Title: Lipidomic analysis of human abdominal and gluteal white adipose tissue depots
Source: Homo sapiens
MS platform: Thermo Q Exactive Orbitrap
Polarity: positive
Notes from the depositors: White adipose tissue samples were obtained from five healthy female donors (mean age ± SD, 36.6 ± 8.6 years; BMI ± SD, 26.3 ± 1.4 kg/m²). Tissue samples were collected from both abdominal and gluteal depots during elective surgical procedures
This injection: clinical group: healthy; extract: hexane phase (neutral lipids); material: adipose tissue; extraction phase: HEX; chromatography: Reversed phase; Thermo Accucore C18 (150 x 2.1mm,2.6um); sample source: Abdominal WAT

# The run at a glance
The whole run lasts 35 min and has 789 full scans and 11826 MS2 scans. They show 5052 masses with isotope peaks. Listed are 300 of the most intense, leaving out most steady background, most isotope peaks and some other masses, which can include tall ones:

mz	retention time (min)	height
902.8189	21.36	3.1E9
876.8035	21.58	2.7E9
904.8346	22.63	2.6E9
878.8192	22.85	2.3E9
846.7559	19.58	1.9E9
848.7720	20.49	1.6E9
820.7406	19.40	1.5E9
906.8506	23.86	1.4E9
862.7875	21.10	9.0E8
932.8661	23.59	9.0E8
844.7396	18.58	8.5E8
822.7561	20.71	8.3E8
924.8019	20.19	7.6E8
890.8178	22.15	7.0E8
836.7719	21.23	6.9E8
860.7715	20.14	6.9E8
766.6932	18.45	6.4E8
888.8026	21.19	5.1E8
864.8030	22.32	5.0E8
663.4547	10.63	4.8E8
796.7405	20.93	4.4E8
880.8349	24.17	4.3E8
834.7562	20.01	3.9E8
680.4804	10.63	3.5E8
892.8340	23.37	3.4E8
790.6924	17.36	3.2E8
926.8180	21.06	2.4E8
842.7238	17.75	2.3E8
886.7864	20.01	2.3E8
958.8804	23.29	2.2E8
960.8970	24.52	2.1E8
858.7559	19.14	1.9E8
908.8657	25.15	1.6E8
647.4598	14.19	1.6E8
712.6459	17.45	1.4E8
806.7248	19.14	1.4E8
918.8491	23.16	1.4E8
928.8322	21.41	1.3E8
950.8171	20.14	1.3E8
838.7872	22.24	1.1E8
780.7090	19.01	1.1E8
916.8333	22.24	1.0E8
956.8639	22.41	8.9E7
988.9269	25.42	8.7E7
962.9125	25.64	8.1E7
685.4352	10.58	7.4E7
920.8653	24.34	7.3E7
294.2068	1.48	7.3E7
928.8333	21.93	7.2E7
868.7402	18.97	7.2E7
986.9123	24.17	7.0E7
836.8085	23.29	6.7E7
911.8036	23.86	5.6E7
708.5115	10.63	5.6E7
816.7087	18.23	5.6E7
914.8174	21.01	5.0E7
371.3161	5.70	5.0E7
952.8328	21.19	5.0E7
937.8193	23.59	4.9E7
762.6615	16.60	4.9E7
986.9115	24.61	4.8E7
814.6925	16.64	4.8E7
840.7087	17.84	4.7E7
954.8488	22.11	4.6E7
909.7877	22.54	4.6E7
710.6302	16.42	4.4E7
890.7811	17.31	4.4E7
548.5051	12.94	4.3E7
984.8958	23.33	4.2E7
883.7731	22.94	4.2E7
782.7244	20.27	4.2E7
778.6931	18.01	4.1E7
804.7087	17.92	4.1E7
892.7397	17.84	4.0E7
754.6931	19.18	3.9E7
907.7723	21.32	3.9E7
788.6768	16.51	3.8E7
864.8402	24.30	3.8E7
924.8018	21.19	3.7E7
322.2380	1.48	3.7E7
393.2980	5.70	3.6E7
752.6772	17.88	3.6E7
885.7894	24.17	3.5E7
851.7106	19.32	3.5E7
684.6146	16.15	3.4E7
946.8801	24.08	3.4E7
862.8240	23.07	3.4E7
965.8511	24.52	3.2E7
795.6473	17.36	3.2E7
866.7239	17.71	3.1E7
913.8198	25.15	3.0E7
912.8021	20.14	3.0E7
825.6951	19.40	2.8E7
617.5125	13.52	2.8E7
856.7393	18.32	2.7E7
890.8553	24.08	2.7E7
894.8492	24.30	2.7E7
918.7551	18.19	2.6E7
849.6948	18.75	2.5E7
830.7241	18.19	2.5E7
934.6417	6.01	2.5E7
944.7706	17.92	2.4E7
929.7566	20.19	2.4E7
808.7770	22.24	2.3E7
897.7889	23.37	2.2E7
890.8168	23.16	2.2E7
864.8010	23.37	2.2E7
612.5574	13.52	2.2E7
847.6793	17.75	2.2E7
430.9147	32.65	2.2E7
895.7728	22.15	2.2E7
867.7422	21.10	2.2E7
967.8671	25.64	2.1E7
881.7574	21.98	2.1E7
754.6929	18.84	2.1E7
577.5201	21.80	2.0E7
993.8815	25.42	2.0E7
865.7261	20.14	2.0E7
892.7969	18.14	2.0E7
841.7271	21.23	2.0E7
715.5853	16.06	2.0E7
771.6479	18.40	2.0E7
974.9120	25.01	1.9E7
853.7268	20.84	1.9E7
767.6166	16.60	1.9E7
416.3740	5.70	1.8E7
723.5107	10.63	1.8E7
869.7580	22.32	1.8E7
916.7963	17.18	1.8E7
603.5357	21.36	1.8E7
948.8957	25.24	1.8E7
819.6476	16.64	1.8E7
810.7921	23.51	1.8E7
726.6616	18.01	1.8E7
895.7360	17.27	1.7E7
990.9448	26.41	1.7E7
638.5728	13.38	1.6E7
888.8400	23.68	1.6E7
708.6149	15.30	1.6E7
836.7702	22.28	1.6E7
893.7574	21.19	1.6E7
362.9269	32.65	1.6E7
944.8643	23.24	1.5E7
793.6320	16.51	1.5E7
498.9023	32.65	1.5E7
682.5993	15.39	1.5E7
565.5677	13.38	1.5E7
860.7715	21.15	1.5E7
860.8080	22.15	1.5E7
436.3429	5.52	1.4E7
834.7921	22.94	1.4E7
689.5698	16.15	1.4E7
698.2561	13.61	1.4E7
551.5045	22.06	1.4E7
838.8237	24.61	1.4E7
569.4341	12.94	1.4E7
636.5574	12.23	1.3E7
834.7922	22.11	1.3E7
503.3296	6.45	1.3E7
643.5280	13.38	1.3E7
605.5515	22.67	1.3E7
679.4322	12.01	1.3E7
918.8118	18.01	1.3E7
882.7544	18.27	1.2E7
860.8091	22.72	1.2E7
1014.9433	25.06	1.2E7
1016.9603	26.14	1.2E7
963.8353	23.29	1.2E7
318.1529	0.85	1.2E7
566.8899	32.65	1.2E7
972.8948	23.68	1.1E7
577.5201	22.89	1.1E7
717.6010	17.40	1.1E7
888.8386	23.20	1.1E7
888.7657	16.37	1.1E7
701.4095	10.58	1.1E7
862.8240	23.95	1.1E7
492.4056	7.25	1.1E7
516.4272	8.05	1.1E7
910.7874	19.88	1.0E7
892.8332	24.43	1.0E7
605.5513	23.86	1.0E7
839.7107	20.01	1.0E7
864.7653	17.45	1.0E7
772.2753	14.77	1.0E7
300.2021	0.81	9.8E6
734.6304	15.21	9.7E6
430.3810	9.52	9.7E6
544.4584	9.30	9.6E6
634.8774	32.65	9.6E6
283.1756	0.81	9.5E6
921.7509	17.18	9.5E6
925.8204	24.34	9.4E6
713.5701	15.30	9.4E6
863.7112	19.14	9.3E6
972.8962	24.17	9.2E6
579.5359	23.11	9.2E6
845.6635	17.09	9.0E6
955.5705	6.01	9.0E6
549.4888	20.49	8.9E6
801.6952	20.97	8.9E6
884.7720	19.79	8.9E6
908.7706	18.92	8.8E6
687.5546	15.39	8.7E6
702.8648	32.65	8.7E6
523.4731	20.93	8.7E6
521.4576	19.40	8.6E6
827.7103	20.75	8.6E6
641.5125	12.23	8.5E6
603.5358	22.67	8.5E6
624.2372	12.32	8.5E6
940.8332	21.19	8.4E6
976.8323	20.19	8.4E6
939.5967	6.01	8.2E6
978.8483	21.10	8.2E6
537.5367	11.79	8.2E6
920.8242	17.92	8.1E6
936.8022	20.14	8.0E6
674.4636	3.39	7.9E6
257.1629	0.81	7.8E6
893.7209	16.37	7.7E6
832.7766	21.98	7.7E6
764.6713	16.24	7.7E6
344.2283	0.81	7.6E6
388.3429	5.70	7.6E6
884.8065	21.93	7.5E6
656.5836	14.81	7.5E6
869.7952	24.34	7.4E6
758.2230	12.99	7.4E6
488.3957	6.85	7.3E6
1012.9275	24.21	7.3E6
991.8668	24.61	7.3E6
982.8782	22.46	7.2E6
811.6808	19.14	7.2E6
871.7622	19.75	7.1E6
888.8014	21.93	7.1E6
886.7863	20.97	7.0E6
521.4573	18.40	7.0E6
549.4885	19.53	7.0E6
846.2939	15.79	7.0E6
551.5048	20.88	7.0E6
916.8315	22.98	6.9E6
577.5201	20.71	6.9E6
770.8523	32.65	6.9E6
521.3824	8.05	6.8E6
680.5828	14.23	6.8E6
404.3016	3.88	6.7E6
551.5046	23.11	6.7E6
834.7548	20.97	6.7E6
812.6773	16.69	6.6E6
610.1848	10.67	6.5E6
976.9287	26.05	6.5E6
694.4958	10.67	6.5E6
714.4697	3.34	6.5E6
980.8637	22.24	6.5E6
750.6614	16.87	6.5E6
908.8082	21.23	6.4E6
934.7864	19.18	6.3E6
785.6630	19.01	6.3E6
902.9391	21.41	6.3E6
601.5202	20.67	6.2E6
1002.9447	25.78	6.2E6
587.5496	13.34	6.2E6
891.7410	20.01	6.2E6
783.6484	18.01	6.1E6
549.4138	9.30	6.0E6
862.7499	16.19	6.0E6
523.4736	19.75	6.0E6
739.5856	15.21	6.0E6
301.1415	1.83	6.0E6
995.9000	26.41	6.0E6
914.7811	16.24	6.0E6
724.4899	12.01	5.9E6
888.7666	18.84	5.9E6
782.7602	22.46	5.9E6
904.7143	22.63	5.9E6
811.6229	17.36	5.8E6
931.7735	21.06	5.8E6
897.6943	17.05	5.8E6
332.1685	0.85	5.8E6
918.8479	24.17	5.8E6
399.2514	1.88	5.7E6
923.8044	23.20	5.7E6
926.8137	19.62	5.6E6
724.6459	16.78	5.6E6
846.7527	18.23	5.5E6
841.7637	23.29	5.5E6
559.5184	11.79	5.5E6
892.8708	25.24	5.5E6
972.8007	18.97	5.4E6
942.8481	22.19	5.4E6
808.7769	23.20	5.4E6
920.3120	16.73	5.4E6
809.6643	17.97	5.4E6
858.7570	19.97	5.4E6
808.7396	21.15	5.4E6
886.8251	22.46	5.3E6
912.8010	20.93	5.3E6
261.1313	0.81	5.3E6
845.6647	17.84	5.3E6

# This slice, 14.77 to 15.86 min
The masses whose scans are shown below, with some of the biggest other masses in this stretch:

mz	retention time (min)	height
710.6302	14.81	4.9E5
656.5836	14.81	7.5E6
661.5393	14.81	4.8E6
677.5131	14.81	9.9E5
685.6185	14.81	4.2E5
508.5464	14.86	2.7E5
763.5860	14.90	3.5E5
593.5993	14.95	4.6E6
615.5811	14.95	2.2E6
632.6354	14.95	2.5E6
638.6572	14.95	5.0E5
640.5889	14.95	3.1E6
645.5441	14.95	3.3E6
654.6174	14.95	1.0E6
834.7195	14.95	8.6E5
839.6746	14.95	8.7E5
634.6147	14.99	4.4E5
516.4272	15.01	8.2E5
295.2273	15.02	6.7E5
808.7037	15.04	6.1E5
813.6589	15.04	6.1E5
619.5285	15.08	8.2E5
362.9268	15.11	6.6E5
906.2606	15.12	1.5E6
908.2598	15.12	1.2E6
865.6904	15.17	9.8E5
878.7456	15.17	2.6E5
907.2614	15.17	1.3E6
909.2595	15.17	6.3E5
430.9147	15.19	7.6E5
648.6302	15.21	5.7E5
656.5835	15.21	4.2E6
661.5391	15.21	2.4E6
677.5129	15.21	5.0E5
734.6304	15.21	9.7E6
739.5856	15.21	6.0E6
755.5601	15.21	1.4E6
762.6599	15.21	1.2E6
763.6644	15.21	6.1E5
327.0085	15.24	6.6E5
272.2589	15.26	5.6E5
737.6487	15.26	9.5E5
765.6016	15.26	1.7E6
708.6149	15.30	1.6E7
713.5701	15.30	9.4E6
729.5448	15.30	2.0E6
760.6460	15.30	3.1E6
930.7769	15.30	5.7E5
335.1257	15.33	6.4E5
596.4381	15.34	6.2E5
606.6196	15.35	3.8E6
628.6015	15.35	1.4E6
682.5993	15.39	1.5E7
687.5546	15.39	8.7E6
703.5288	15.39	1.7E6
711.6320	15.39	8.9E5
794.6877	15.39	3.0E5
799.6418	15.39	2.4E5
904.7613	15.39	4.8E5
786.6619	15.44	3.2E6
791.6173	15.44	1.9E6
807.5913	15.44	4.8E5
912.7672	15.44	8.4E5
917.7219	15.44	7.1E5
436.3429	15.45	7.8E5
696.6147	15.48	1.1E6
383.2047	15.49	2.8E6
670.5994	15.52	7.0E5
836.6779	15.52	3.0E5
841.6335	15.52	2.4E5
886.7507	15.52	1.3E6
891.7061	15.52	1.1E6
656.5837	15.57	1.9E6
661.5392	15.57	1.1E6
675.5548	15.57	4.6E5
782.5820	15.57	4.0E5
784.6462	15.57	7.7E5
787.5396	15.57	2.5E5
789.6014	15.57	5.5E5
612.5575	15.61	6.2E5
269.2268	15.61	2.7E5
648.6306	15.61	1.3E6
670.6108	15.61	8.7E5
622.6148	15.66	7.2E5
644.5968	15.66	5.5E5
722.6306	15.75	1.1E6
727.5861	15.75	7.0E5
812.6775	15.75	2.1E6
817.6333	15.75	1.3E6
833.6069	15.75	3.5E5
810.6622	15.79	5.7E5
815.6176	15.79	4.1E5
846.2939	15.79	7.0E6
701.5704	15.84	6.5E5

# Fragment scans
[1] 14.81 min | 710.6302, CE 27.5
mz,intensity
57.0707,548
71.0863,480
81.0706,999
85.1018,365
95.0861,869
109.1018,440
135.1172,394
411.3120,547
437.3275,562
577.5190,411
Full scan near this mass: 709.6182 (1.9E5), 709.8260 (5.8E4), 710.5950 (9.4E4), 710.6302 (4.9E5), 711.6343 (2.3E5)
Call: C43H84NO6+; most likely C43H80O6 as [M+NH4]+. No structure assigned.
Peaks: 57.0707 = C4H9+ | 71.0863 = C5H11+ | 81.0706 = C6H9+ | 85.1018 = C6H13+ | 95.0861 = C7H11+ | 109.1018 = C8H13+ | 411.3120 = C24H43O5+

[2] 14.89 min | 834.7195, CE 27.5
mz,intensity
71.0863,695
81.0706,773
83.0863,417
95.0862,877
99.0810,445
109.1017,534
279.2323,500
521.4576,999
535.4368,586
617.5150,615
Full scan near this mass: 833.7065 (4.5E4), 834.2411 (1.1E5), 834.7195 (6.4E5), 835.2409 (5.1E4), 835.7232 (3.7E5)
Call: Composition C51H96NO7+; not identified further.
Peaks: 71.0863 = C5H11+ | 81.0706 = C6H9+ | 83.0863 = C6H11+ | 95.0862 = C7H11+ | 99.0810 = C6H11O+ | 109.1017 = C8H13+ | 279.2323 = C18H31O2+ | 521.4576 = C33H61O4+ | 535.4368 = C33H59O5+ | 617.5150 = C39H69O5+

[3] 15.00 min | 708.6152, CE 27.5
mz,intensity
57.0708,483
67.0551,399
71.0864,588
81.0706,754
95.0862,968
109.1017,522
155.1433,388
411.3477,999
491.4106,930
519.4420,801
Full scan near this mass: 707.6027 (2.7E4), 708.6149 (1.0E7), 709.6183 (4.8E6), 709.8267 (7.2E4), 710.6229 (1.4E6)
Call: Level 3: TG 40:2 | C43H78O6 | [M+NH4]+.
Peaks: 57.0708 = C4H9+ | 67.0551 = C5H7+ | 71.0864 = C5H11+ | 81.0706 = C6H9+ | 95.0862 = C7H11+ | 109.1017 = C8H13+ | 155.1433 = C10H19O+ | 411.3477 = C25H47O4+ | 491.4106 = C31H55O4+ | 519.4420 = C33H59O4+

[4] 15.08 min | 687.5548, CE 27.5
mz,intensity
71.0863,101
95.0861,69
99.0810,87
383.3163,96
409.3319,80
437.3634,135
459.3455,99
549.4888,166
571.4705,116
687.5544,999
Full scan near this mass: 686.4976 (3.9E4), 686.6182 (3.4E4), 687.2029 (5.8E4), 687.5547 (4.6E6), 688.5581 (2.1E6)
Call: C41H76NaO6+; most likely C41H76O6 as [M+Na]+. No structure assigned.
Peaks: 71.0863 = C5H11+ | 95.0861 = C7H11+ | 99.0810 = C6H11O+ | 459.3455 = C27H48NaO4+ | 571.4705 = C35H64NaO4+ | 687.5544 = C41H76NaO6+ (precursor)

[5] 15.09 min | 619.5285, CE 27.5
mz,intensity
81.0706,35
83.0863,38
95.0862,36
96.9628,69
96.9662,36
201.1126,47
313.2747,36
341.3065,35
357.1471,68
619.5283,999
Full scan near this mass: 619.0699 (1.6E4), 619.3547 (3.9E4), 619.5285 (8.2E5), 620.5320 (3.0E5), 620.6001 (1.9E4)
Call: Fragments with one fitting formula: 95.0862 C7H11+, 83.0863 C6H11+, 81.0706 C6H9+.

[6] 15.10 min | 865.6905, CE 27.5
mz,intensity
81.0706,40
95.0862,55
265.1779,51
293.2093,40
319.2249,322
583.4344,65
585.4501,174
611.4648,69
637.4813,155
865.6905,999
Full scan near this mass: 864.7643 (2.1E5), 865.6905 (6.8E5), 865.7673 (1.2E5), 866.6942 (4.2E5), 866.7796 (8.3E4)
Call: Ion formula probably C53H94NaO7+.
Peaks: 81.0706 = C6H9+ | 95.0862 = C7H11+ | 265.1779 = C14H26NaO3+ | 293.2093 = C16H30NaO3+ | 319.2249 = C18H32NaO3+ | 583.4344 = C35H60NaO5+ | 585.4501 = C35H62NaO5+ | 637.4813 = C39H66NaO5+ | 865.6905 = C53H94NaO7+ (precursor)

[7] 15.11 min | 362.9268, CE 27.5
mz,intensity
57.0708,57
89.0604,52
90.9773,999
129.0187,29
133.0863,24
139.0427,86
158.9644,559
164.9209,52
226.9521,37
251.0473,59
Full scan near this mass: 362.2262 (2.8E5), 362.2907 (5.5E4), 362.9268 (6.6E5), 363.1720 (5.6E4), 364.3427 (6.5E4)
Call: Likely salt cluster ion.

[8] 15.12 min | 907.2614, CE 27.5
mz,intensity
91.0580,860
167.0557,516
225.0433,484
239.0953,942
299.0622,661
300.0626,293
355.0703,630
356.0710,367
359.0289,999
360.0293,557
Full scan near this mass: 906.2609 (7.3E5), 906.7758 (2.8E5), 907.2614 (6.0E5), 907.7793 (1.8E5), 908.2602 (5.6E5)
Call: Likely siloxane background ion.

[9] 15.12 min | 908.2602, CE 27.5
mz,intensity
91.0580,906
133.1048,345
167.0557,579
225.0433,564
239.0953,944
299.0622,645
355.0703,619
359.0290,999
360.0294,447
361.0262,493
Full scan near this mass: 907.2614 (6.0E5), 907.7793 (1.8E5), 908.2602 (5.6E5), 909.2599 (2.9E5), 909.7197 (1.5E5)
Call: Likely siloxane background ion. A better scan would help confirm this.

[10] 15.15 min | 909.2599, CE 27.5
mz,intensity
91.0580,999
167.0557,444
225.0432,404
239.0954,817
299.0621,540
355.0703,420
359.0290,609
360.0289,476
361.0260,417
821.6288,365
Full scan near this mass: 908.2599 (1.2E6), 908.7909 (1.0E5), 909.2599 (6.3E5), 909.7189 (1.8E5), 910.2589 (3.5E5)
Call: Unknown.

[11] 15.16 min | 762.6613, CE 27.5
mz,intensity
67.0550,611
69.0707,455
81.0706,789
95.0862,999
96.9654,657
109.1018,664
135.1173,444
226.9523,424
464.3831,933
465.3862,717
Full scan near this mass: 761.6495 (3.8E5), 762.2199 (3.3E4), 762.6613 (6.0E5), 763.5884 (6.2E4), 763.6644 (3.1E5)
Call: Ion formula probably C47H88NO6+.
Peaks: 67.0550 = C5H7+ | 69.0707 = C5H9+ | 81.0706 = C6H9+ | 95.0862 = C7H11+ | 109.1018 = C8H13+

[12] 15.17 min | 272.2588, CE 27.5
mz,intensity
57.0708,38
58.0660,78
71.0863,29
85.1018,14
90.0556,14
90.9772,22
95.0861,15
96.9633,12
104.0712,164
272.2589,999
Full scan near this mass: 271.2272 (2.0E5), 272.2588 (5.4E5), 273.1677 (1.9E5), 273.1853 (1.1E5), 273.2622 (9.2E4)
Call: [M+H]+ of C16H33NO2; a weak lead is 2-(Dodecyldimethylammonio)acetate, CCCCCCCCCCCC[N+](C)(C)CC(=O)[O-] or something close to it.
Peaks: 57.0708 = C4H9+ | 58.0660 = C3H8N+ | 71.0863 = C5H11+ | 85.1018 = C6H13+ | 90.0556 = C3H8NO2+ | 95.0861 = C7H11+ | 104.0712 = C4H10NO2+ | 272.2589 = C16H34NO2+ (precursor)

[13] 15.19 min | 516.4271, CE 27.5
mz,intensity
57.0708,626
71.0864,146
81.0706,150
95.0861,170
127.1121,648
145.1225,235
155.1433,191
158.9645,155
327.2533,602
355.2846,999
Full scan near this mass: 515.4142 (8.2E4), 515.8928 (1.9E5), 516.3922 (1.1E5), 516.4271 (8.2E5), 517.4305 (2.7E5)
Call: Composition C29H58NO6+; not identified further.
Peaks: 57.0708 = C4H9+ | 71.0864 = C5H11+ | 81.0706 = C6H9+ | 95.0861 = C7H11+ | 127.1121 = C8H15O+ | 145.1225 = C8H17O2+ | 155.1433 = C10H19O+

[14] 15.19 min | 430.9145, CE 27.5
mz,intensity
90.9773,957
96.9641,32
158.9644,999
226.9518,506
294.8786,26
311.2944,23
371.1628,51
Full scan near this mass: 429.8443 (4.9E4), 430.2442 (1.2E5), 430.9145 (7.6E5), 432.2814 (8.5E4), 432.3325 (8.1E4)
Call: Likely salt cluster ion.

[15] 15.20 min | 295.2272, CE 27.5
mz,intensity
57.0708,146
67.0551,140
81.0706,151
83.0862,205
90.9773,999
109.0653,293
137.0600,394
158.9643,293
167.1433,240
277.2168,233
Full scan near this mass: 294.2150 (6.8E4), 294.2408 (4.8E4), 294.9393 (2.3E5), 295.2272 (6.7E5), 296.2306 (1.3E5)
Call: Composition C18H31O3+; not identified further.
Peaks: 57.0708 = C4H9+ | 67.0551 = C5H7+ | 81.0706 = C6H9+ | 83.0862 = C6H11+ | 109.0653 = C7H9O+ | 137.0600 = C8H9O2+ | 167.1433 = C11H19O+ | 277.2168 = C18H29O2+ (H2O lost)

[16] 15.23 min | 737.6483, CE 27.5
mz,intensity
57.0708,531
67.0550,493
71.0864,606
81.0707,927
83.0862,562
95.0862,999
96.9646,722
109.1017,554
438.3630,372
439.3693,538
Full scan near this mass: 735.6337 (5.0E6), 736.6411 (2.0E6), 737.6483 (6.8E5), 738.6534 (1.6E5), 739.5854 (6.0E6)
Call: Fragments with one fitting formula: 109.1017 C8H13+, 95.0862 C7H11+, 83.0862 C6H11+, 81.0707 C6H9+, 71.0864 C5H11+, 67.0550 C5H7+.

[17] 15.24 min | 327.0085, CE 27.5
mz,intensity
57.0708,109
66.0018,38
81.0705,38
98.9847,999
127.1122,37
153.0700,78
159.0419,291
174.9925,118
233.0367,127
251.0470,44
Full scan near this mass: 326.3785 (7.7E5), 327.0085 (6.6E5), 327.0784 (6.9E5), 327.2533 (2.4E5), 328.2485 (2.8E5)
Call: Ion formula probably C9H19Cl3O4P+. The spectrum may be mixed.
Peaks: 57.0708 = C4H9+

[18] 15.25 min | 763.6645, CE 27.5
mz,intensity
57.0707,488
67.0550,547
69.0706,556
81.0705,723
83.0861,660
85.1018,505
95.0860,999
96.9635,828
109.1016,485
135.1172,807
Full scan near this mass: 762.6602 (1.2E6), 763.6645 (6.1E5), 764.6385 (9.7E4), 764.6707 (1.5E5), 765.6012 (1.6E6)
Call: Ion formula probably C47H88NO6+. The selected precursor is its M+1 isotope peak.

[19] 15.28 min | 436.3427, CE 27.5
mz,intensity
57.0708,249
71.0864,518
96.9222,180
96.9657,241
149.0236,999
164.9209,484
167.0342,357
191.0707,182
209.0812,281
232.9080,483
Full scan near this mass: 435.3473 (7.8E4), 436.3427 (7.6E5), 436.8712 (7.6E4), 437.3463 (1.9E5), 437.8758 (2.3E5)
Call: [M+NH4]+ of C26H42O4; a weak lead is Diisononyl phthalate, CC(C)CCCCCCOC(=O)c1ccccc1C(=O)OCCCCCCC(C)C or something close to it. Likely class: Benzene and substituted derivatives.
Peaks: 57.0708 = C4H9+ | 71.0864 = C5H11+ | 149.0236 = C8H5O3+ | 167.0342 = C8H7O4+ | 191.0707 = C11H11O3+ | 209.0812 = C11H13O4+
Ranked candidates for C26H42O4 [M+NH4]+: Diisononyl phthalate, CC(C)CCCCCCOC(=O)c1ccccc1C(=O)OCCCCCCC(C)C 0.26 | 3-O-pentadecyl 1-O-propyl benzene-1,3-dicarboxylate, CCCCCCCCCCCCCCCOC(=O)c1cccc(C(=O)OCCC)c1 0.03 | Dinonyl phthalate, CCCCCCCCCOC(=O)c1ccccc1C(=O)OCCCCCCCCC 0.03 | Octyl decyl phthalate, CCCCCCCCCCOC(=O)c1ccccc1C(=O)OCCCCCCCC 0.03 | something else 0.65

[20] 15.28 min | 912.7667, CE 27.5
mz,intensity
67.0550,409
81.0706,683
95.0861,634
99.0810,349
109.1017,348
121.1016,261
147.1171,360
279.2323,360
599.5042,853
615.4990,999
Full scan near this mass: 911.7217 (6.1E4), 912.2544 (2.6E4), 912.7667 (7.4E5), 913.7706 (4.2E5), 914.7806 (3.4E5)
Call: Composition C57H102NO7+; not identified further.
Peaks: 67.0550 = C5H7+ | 81.0706 = C6H9+ | 95.0861 = C7H11+ | 99.0810 = C6H11O+ | 109.1017 = C8H13+ | 147.1171 = C11H15+ | 279.2323 = C18H31O2+ | 599.5042 = C39H67O4+

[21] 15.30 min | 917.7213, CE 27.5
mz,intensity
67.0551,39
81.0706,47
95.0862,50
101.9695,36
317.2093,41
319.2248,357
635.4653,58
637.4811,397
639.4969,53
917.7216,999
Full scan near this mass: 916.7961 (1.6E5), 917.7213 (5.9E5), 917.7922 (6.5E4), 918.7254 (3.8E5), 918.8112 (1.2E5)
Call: Ion formula probably C57H98NaO7+.
Peaks: 67.0551 = C5H7+ | 81.0706 = C6H9+ | 95.0862 = C7H11+ | 317.2093 = C18H30NaO3+ | 319.2248 = C18H32NaO3+ | 637.4811 = C39H66NaO5+ | 639.4969 = C39H68NaO5+ | 917.7216 = C57H98NaO7+ (precursor)

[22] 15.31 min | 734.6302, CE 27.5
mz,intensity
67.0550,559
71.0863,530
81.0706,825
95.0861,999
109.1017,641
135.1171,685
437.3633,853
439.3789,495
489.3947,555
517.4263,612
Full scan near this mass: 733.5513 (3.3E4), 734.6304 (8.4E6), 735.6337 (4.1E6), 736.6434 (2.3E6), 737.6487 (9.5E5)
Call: triacylglycerol; TG 42:3; C45H80O6; [M+NH4]+. Sum composition; the individual chains are not resolved.
Peaks: 67.0550 = C5H7+ | 71.0863 = C5H11+ | 81.0706 = C6H9+ | 95.0861 = C7H11+ | 109.1017 = C8H13+ | 437.3633 = C27H49O4+ | 439.3789 = C27H51O4+ | 489.3947 = C31H53O4+ | 517.4263 = C33H57O4+

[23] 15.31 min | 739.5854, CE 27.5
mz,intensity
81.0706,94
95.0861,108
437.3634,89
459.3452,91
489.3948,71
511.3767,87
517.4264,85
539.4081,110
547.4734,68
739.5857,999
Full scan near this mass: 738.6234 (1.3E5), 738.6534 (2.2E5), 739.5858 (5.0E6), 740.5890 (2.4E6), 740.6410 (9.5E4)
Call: Comes out with scan 22, and together they fit one molecule, C45H80O6, as [M+NH4]+ there and [M+Na]+ here. The ion is then C45H80NaO6+.
Peaks: 81.0706 = C6H9+ | 95.0861 = C7H11+ | 459.3452 = C27H48NaO4+ | 511.3767 = C31H52NaO4+ | 539.4081 = C33H56NaO4+ | 739.5857 = C45H80NaO6+ (precursor)

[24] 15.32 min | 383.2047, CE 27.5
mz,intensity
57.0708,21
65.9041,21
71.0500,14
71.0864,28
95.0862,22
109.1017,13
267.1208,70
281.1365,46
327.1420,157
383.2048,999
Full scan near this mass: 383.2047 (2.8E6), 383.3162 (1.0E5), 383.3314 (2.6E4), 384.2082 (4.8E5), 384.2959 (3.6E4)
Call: [M+Na]+ of C18H32O7, probably Tributyl citrate, CCCCOC(=O)CC(O)(CC(=O)OCCCC)C(=O)OCCCC. Likely class: Carboxylic acids and derivatives.
Peaks: 57.0708 = C4H9+ from *CCCC | 71.0500 = C4H7O+ | 71.0864 = C5H11+ | 95.0862 = C7H11+ | 109.1017 = C8H13+ | 267.1208 = C12H20NaO5+ | 281.1365 = C13H22NaO5+ | 327.1420 = C14H24NaO7+ (C4H8 lost) | 383.2048 = C18H32NaO7+ (precursor)
Ranked candidates for C18H32O7 [M+Na]+: Tributyl citrate, CCCCOC(=O)CC(O)(CC(=O)OCCCC)C(=O)OCCCC 0.87 | tris(2-methylpropyl) 2-hydroxypropane-1,2,3-tricarboxylate, CC(C)COC(=O)CC(O)(CC(=O)OCC(C)C)C(=O)OCC(C)C 0.06 | something else 0.07

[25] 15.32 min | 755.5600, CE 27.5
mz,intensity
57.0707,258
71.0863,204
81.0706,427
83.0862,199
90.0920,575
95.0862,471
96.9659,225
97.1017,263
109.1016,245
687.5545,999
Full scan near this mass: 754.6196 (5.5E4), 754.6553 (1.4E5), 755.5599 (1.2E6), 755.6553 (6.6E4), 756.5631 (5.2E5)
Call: Elutes with scan 22, and the two masses fit one molecule, C45H80O6, as [M+NH4]+ there and [M+K]+ here. The ion is then C45H80KO6+.

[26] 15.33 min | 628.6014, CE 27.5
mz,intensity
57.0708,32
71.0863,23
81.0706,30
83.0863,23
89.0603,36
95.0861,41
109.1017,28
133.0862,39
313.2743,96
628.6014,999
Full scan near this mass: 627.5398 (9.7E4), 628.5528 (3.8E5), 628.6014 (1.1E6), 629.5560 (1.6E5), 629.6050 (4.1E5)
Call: Composition C40H79NNaO2+; not identified further. Another ion of the same compound would help confirm this.
Peaks: 57.0708 = C4H9+ | 71.0863 = C5H11+ | 81.0706 = C6H9+ | 83.0863 = C6H11+ | 95.0861 = C7H11+ | 109.1017 = C8H13+ | 628.6014 = C40H79NNaO2+ (precursor)

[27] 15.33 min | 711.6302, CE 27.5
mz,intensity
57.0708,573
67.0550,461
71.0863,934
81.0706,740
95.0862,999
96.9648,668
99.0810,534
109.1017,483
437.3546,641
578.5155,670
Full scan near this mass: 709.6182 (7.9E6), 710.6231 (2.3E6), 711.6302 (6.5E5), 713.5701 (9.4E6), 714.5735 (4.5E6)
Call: Fragments with one fitting formula: 109.1017 C8H13+, 99.0810 C6H11O+, 95.0862 C7H11+, 81.0706 C6H9+, 71.0863 C5H11+, 67.0550 C5H7+, 57.0708 C4H9+.

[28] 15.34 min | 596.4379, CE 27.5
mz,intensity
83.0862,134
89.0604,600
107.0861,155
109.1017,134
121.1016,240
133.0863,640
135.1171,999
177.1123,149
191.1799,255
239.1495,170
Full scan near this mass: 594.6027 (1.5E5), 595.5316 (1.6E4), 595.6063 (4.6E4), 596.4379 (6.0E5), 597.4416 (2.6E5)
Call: Ion formula probably C30H62NO10+.
Peaks: 83.0862 = C6H11+ | 89.0604 = C4H9O2+ | 107.0861 = C8H11+ | 109.1017 = C8H13+ | 133.0863 = C6H13O3+ | 177.1123 = C8H17O4+ | 191.1799 = C14H23+ | 239.1495 = C10H23O6+

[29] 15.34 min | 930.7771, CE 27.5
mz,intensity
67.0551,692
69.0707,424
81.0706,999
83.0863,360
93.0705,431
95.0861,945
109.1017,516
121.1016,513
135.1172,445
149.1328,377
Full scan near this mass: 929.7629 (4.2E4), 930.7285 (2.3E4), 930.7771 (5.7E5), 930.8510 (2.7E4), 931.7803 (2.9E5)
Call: C57H104NO8+; most likely C57H100O8 as [M+NH4]+. No structure assigned.
Peaks: 67.0551 = C5H7+ | 69.0707 = C5H9+ | 81.0706 = C6H9+ | 83.0863 = C6H11+ | 93.0705 = C7H9+ | 95.0861 = C7H11+ | 109.1017 = C8H13+

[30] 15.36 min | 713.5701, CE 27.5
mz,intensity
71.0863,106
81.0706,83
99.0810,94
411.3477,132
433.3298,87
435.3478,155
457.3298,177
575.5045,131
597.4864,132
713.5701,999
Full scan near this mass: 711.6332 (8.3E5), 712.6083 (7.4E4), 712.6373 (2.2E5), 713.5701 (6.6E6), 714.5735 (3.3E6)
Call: This mass peaks at the same time as that of scan 3, and together they fit one molecule, C43H78O6, as [M+NH4]+ there and [M+Na]+ here. That would make the ion C43H78NaO6+.
Peaks: 71.0863 = C5H11+ | 81.0706 = C6H9+ | 99.0810 = C6H11O+ | 433.3298 = C25H46NaO4+ | 457.3298 = C27H46NaO4+ | 597.4864 = C37H66NaO4+ | 713.5701 = C43H78NaO6+ (precursor)

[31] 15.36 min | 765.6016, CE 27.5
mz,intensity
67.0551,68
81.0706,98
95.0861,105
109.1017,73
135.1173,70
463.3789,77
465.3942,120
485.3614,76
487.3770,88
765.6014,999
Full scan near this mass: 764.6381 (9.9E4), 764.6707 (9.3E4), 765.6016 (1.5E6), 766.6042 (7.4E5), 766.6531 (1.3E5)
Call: Ion formula probably C47H82NaO6+.
Peaks: 67.0551 = C5H7+ | 81.0706 = C6H9+ | 95.0861 = C7H11+ | 109.1017 = C8H13+ | 465.3942 = C27H54NaO4+ | 485.3614 = C29H50NaO4+ | 487.3770 = C29H52NaO4+ | 765.6014 = C47H82NaO6+ (precursor)

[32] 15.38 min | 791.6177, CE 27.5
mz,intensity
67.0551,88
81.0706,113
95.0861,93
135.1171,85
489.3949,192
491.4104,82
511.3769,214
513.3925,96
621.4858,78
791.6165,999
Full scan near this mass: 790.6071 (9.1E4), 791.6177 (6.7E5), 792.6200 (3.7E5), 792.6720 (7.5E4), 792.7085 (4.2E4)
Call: Ion formula probably C49H84NaO6+.
Peaks: 67.0551 = C5H7+ | 81.0706 = C6H9+ | 95.0861 = C7H11+ | 511.3769 = C31H52NaO4+ | 513.3925 = C31H54NaO4+ | 791.6165 = C49H84NaO6+ (precursor)

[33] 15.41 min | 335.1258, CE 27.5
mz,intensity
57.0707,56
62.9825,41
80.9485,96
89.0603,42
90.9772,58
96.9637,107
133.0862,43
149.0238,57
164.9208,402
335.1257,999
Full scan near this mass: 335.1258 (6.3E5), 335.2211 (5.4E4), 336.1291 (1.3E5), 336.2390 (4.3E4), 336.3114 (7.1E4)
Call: Composition C19H20NaO4+; not identified further. Another ion of the same compound would help confirm this.

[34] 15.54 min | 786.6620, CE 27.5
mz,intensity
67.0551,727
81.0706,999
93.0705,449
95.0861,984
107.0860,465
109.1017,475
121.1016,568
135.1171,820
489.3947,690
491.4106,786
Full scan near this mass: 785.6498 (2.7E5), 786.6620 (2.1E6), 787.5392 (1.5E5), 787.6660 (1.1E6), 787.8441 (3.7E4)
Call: Appears at about the same time as scan 32, and the two masses fit one molecule, C49H84O6, as [M+Na]+ there and [M+NH4]+ here. Lipid: TG 46:5 (C49H84O6, [M+NH4]+).
Peaks: 67.0551 = C5H7+ | 81.0706 = C6H9+ | 93.0705 = C7H9+ | 95.0861 = C7H11+ | 107.0860 = C8H11+ | 109.1017 = C8H13+ | 489.3947 = C31H53O4+ | 491.4106 = C31H55O4+

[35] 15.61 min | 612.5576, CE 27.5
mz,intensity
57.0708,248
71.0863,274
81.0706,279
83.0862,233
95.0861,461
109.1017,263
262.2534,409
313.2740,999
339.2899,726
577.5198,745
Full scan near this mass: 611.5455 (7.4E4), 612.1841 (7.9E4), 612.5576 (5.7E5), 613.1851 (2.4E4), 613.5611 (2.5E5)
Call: Composition C37H74NO5+; not identified further.
Peaks: 57.0708 = C4H9+ | 71.0863 = C5H11+ | 81.0706 = C6H9+ | 83.0862 = C6H11+ | 95.0861 = C7H11+ | 109.1017 = C8H13+ | 262.2534 = C18H32N+ | 339.2899 = C21H39O3+ | 577.5198 = C37H69O4+ (H2O + NH3 lost)

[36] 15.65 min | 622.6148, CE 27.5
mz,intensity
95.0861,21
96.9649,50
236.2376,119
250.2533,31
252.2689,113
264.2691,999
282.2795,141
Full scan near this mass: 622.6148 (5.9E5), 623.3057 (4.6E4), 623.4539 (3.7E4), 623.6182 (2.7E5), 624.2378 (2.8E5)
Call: ceramide; Cer 18:1;O2/22:0; C40H79NO3; [M+H]+. Double-bond positions are not determined.
Peaks: 236.2376 = C16H30N+ | 252.2689 = C17H34N+ | 264.2691 = C18H34N+ | 282.2795 = C18H36NO+

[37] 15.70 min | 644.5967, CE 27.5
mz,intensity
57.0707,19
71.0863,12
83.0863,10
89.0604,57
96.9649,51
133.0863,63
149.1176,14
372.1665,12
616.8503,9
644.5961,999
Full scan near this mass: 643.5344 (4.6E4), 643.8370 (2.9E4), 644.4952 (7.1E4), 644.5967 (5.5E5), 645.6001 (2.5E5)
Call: Elutes with scan 36, and together they fit one molecule, C40H79NO3, as [M+H]+ there and [M+Na]+ here. [M+Na]+ of Cer 40:1;O2, C40H79NO3. Another ion of the same compound would help confirm this.
Peaks: 57.0707 = C4H9+ | 71.0863 = C5H11+ | 83.0863 = C6H11+ | 644.5961 = C40H79NNaO3+ (precursor)

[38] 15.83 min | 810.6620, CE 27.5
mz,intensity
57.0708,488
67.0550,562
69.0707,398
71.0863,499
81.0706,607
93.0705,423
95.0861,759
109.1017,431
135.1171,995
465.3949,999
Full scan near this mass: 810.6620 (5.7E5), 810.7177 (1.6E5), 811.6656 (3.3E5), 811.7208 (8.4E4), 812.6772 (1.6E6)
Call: triacylglycerol; TG 48:7; C51H84O6; [M+NH4]+.
Peaks: 57.0708 = C4H9+ | 67.0550 = C5H7+ | 69.0707 = C5H9+ | 71.0863 = C5H11+ | 81.0706 = C6H9+ | 93.0705 = C7H9+ | 95.0861 = C7H11+ | 109.1017 = C8H13+ | 465.3949 = C29H53O4+

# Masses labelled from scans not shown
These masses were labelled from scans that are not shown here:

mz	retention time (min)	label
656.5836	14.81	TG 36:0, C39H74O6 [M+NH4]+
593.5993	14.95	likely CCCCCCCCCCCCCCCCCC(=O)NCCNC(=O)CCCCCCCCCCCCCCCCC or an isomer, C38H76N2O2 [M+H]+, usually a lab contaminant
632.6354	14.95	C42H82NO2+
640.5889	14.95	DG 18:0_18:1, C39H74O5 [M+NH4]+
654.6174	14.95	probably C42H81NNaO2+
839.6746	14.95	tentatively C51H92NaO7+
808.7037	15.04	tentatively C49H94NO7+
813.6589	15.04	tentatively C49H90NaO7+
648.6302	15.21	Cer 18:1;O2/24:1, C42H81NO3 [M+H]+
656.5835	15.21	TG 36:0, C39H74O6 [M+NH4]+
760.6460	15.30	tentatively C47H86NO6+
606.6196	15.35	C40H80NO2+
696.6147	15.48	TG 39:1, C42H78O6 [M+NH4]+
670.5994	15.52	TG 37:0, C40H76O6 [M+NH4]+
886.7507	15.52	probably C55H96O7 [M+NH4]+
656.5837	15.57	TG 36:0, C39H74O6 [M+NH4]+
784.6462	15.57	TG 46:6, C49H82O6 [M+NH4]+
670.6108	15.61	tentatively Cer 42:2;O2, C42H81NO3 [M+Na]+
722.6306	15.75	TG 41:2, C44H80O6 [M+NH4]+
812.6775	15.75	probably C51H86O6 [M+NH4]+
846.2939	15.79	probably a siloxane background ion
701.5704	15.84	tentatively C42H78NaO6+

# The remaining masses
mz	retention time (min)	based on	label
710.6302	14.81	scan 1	probably C43H80O6 [M+NH4]+
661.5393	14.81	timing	probably [M+Na]+ of the molecule that gives 656.5836 (TG 36:0)
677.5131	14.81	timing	probably [M+K]+ of the molecule that gives 656.5836 (TG 36:0)
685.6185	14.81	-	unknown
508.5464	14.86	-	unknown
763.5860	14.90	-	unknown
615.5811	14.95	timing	probably [M+Na]+ of the molecule that gives 593.5993 (C38H76N2O2), usually a lab contaminant
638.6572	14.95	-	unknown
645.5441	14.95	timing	probably [M+Na]+ of the molecule that gives 640.5889 (DG 18:0_18:1)
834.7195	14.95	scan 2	C51H96NO7+
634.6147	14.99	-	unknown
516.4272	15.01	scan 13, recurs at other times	C29H58NO6+ (perhaps background, or a peak's tail)
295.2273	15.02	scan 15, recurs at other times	C18H31O3+ (perhaps background, or a peak's tail)
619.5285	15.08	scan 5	unknown
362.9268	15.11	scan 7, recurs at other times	probably a salt cluster ion (perhaps background, or a peak's tail)
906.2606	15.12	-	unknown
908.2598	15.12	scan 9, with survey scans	probably an isotope peak of 906.2606
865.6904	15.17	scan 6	tentatively C53H94NaO7+
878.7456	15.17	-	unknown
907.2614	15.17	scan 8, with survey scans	probably an isotope peak of 906.2606
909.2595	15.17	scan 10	unknown
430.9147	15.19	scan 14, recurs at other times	probably a salt cluster ion (perhaps background, or a peak's tail)
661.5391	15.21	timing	probably [M+Na]+ of the molecule that gives 656.5835 (TG 36:0)
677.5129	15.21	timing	probably [M+K]+ of the molecule that gives 656.5835 (TG 36:0)
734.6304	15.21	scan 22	TG 42:3, C45H80O6 [M+NH4]+
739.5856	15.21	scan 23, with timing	probably [M+Na]+ of the molecule that gives 734.6304 (TG 42:3)
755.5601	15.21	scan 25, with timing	probably [M+K]+ of the molecule that gives 734.6304 (TG 42:3)
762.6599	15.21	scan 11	tentatively C47H88NO6+
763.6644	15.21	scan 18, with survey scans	probably an isotope peak of 762.6599
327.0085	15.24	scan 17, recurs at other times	tentatively C9H19Cl3O4P+ (the spectrum may be mixed) (perhaps background, or a peak's tail)
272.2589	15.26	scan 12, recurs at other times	tentatively 2-(Dodecyldimethylammonio)acetate or an isomer, C16H33NO2 [M+H]+, usually a lab contaminant (perhaps background, or a peak's tail)
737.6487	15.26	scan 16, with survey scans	probably an isotope peak of 736.6431
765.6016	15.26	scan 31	tentatively C47H82NaO6+
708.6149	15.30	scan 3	TG 40:2, C43H78O6 [M+NH4]+
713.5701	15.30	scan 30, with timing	probably [M+Na]+ of the molecule that gives 708.6149 (TG 40:2)
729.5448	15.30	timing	probably [M+K]+ of the molecule that gives 708.6149 (TG 40:2)
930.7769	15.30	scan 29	probably C57H100O8 [M+NH4]+
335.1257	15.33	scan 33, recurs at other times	probably C19H20NaO4+ (perhaps background, or a peak's tail)
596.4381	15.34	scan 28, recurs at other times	tentatively C30H62NO10+ (perhaps background, or a peak's tail)
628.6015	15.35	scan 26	probably C40H79NNaO2+
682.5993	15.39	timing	probably [M+NH4]+ of the molecule that gives 687.5546 (C41H76O6)
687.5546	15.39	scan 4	probably C41H76O6 [M+Na]+
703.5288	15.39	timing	probably [M+K]+ of the molecule that gives 687.5546 (C41H76O6)
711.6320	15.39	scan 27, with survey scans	probably an isotope peak of 708.6149
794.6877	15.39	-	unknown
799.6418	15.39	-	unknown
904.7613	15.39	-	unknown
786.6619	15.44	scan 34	TG 46:5, C49H84O6 [M+NH4]+
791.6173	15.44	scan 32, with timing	probably [M+Na]+ of the molecule that gives 786.6619 (TG 46:5)
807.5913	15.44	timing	probably [M+K]+ of the molecule that gives 786.6619 (TG 46:5)
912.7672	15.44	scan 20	C57H102NO7+
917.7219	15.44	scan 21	tentatively C57H98NaO7+
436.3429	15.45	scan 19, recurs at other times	tentatively Diisononyl phthalate or an isomer, C26H42O4 [M+NH4]+, usually a lab contaminant (perhaps background, or a peak's tail)
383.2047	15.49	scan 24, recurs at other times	likely Tributyl citrate, C18H32O7 [M+Na]+, usually a lab contaminant (perhaps background, or a peak's tail)
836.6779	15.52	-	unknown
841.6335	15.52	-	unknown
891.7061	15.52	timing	probably [M+Na]+ of the molecule that gives 886.7507 (C55H96O7)
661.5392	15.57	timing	probably [M+Na]+ of the molecule that gives 656.5837 (TG 36:0)
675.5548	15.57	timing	probably [M+Na]+ of the molecule that gives 670.5994 (TG 37:0)
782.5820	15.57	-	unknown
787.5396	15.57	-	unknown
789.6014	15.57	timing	probably [M+Na]+ of the molecule that gives 784.6462 (TG 46:6)
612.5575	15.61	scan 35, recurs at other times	C37H74NO5+ (perhaps background, or a peak's tail)
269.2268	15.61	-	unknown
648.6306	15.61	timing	probably [M+H]+ of the molecule that gives 670.6108 (tentatively Cer 42:2;O2)
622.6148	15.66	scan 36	Cer 18:1;O2/22:0, C40H79NO3 [M+H]+
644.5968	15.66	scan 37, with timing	probably [M+Na]+ of the molecule that gives 622.6148 (Cer 18:1;O2/22:0)
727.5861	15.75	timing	probably [M+Na]+ of the molecule that gives 722.6306 (TG 41:2)
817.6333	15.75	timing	probably [M+Na]+ of the molecule that gives 812.6775 (C51H86O6)
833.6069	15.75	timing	probably [M+K]+ of the molecule that gives 812.6775 (C51H86O6)
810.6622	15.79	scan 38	TG 48:7, C51H84O6 [M+NH4]+
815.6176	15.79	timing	probably [M+Na]+ of the molecule that gives 810.6622 (TG 48:7)

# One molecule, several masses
- At 14.81 min, 3 masses probably come from one molecule, TG 36:0 (C39H74O6): 656.5836 [M+NH4]+, 661.5393 [M+Na]+ and 677.5131 [M+K]+.
- At 14.95 min, 2 masses probably come from one molecule, likely CCCCCCCCCCCCCCCCCC(=O)NCCNC(=O)CCCCCCCCCCCCCCCCC or an isomer (C38H76N2O2), usually a lab contaminant: 593.5993 [M+H]+ and 615.5811 [M+Na]+.
- At 14.95 min, 2 masses probably come from one molecule, DG 18:0_18:1 (C39H74O5): 640.5889 [M+NH4]+ and 645.5441 [M+Na]+.
- At 15.21 min, 3 masses probably come from one molecule, TG 42:3 (C45H80O6): 734.6304 [M+NH4]+, 739.5856 [M+Na]+ and 755.5601 [M+K]+.
- At 15.21 min, 3 masses probably come from one molecule, TG 36:0 (C39H74O6): 656.5835 [M+NH4]+, 661.5391 [M+Na]+ and 677.5129 [M+K]+.
- At 15.30 min, 3 masses probably come from one molecule, TG 40:2 (C43H78O6): 708.6149 [M+NH4]+, 713.5701 [M+Na]+ and 729.5448 [M+K]+.
- At 15.39 min, 3 masses probably come from one molecule, C41H76O6: 687.5546 [M+Na]+, 682.5993 [M+NH4]+ and 703.5288 [M+K]+.
- At 15.44 min, 3 masses probably come from one molecule, TG 46:5 (C49H84O6): 786.6619 [M+NH4]+, 791.6173 [M+Na]+ and 807.5913 [M+K]+.
- At 15.52 min, 2 masses probably come from one molecule, TG 37:0 (C40H76O6): 670.5994 [M+NH4]+ and 675.5548 [M+Na]+.
- At 15.52 min, 2 masses probably come from one molecule, C55H96O7: 886.7507 [M+NH4]+ and 891.7061 [M+Na]+.
- At 15.57 min, 2 masses probably come from one molecule, TG 36:0 (C39H74O6): 656.5837 [M+NH4]+ and 661.5392 [M+Na]+.
- At 15.57 min, 2 masses probably come from one molecule, TG 46:6 (C49H82O6): 784.6462 [M+NH4]+ and 789.6014 [M+Na]+.
- At 15.61 min, 2 masses probably come from one molecule, tentatively Cer 42:2;O2 (C42H81NO3): 670.6108 [M+Na]+ and 648.6306 [M+H]+.
- At 15.66 min, 2 masses probably come from one molecule, Cer 18:1;O2/22:0 (C40H79NO3): 622.6148 [M+H]+ and 644.5968 [M+Na]+.
- At 15.75 min, 2 masses probably come from one molecule, TG 41:2 (C44H80O6): 722.6306 [M+NH4]+ and 727.5861 [M+Na]+.
- At 15.75 min, 3 masses probably come from one molecule, C51H86O6: 812.6775 [M+NH4]+, 817.6333 [M+Na]+ and 833.6069 [M+K]+.
- At 15.79 min, 2 masses probably come from one molecule, TG 48:7 (C51H84O6): 810.6622 [M+NH4]+ and 815.6176 [M+Na]+.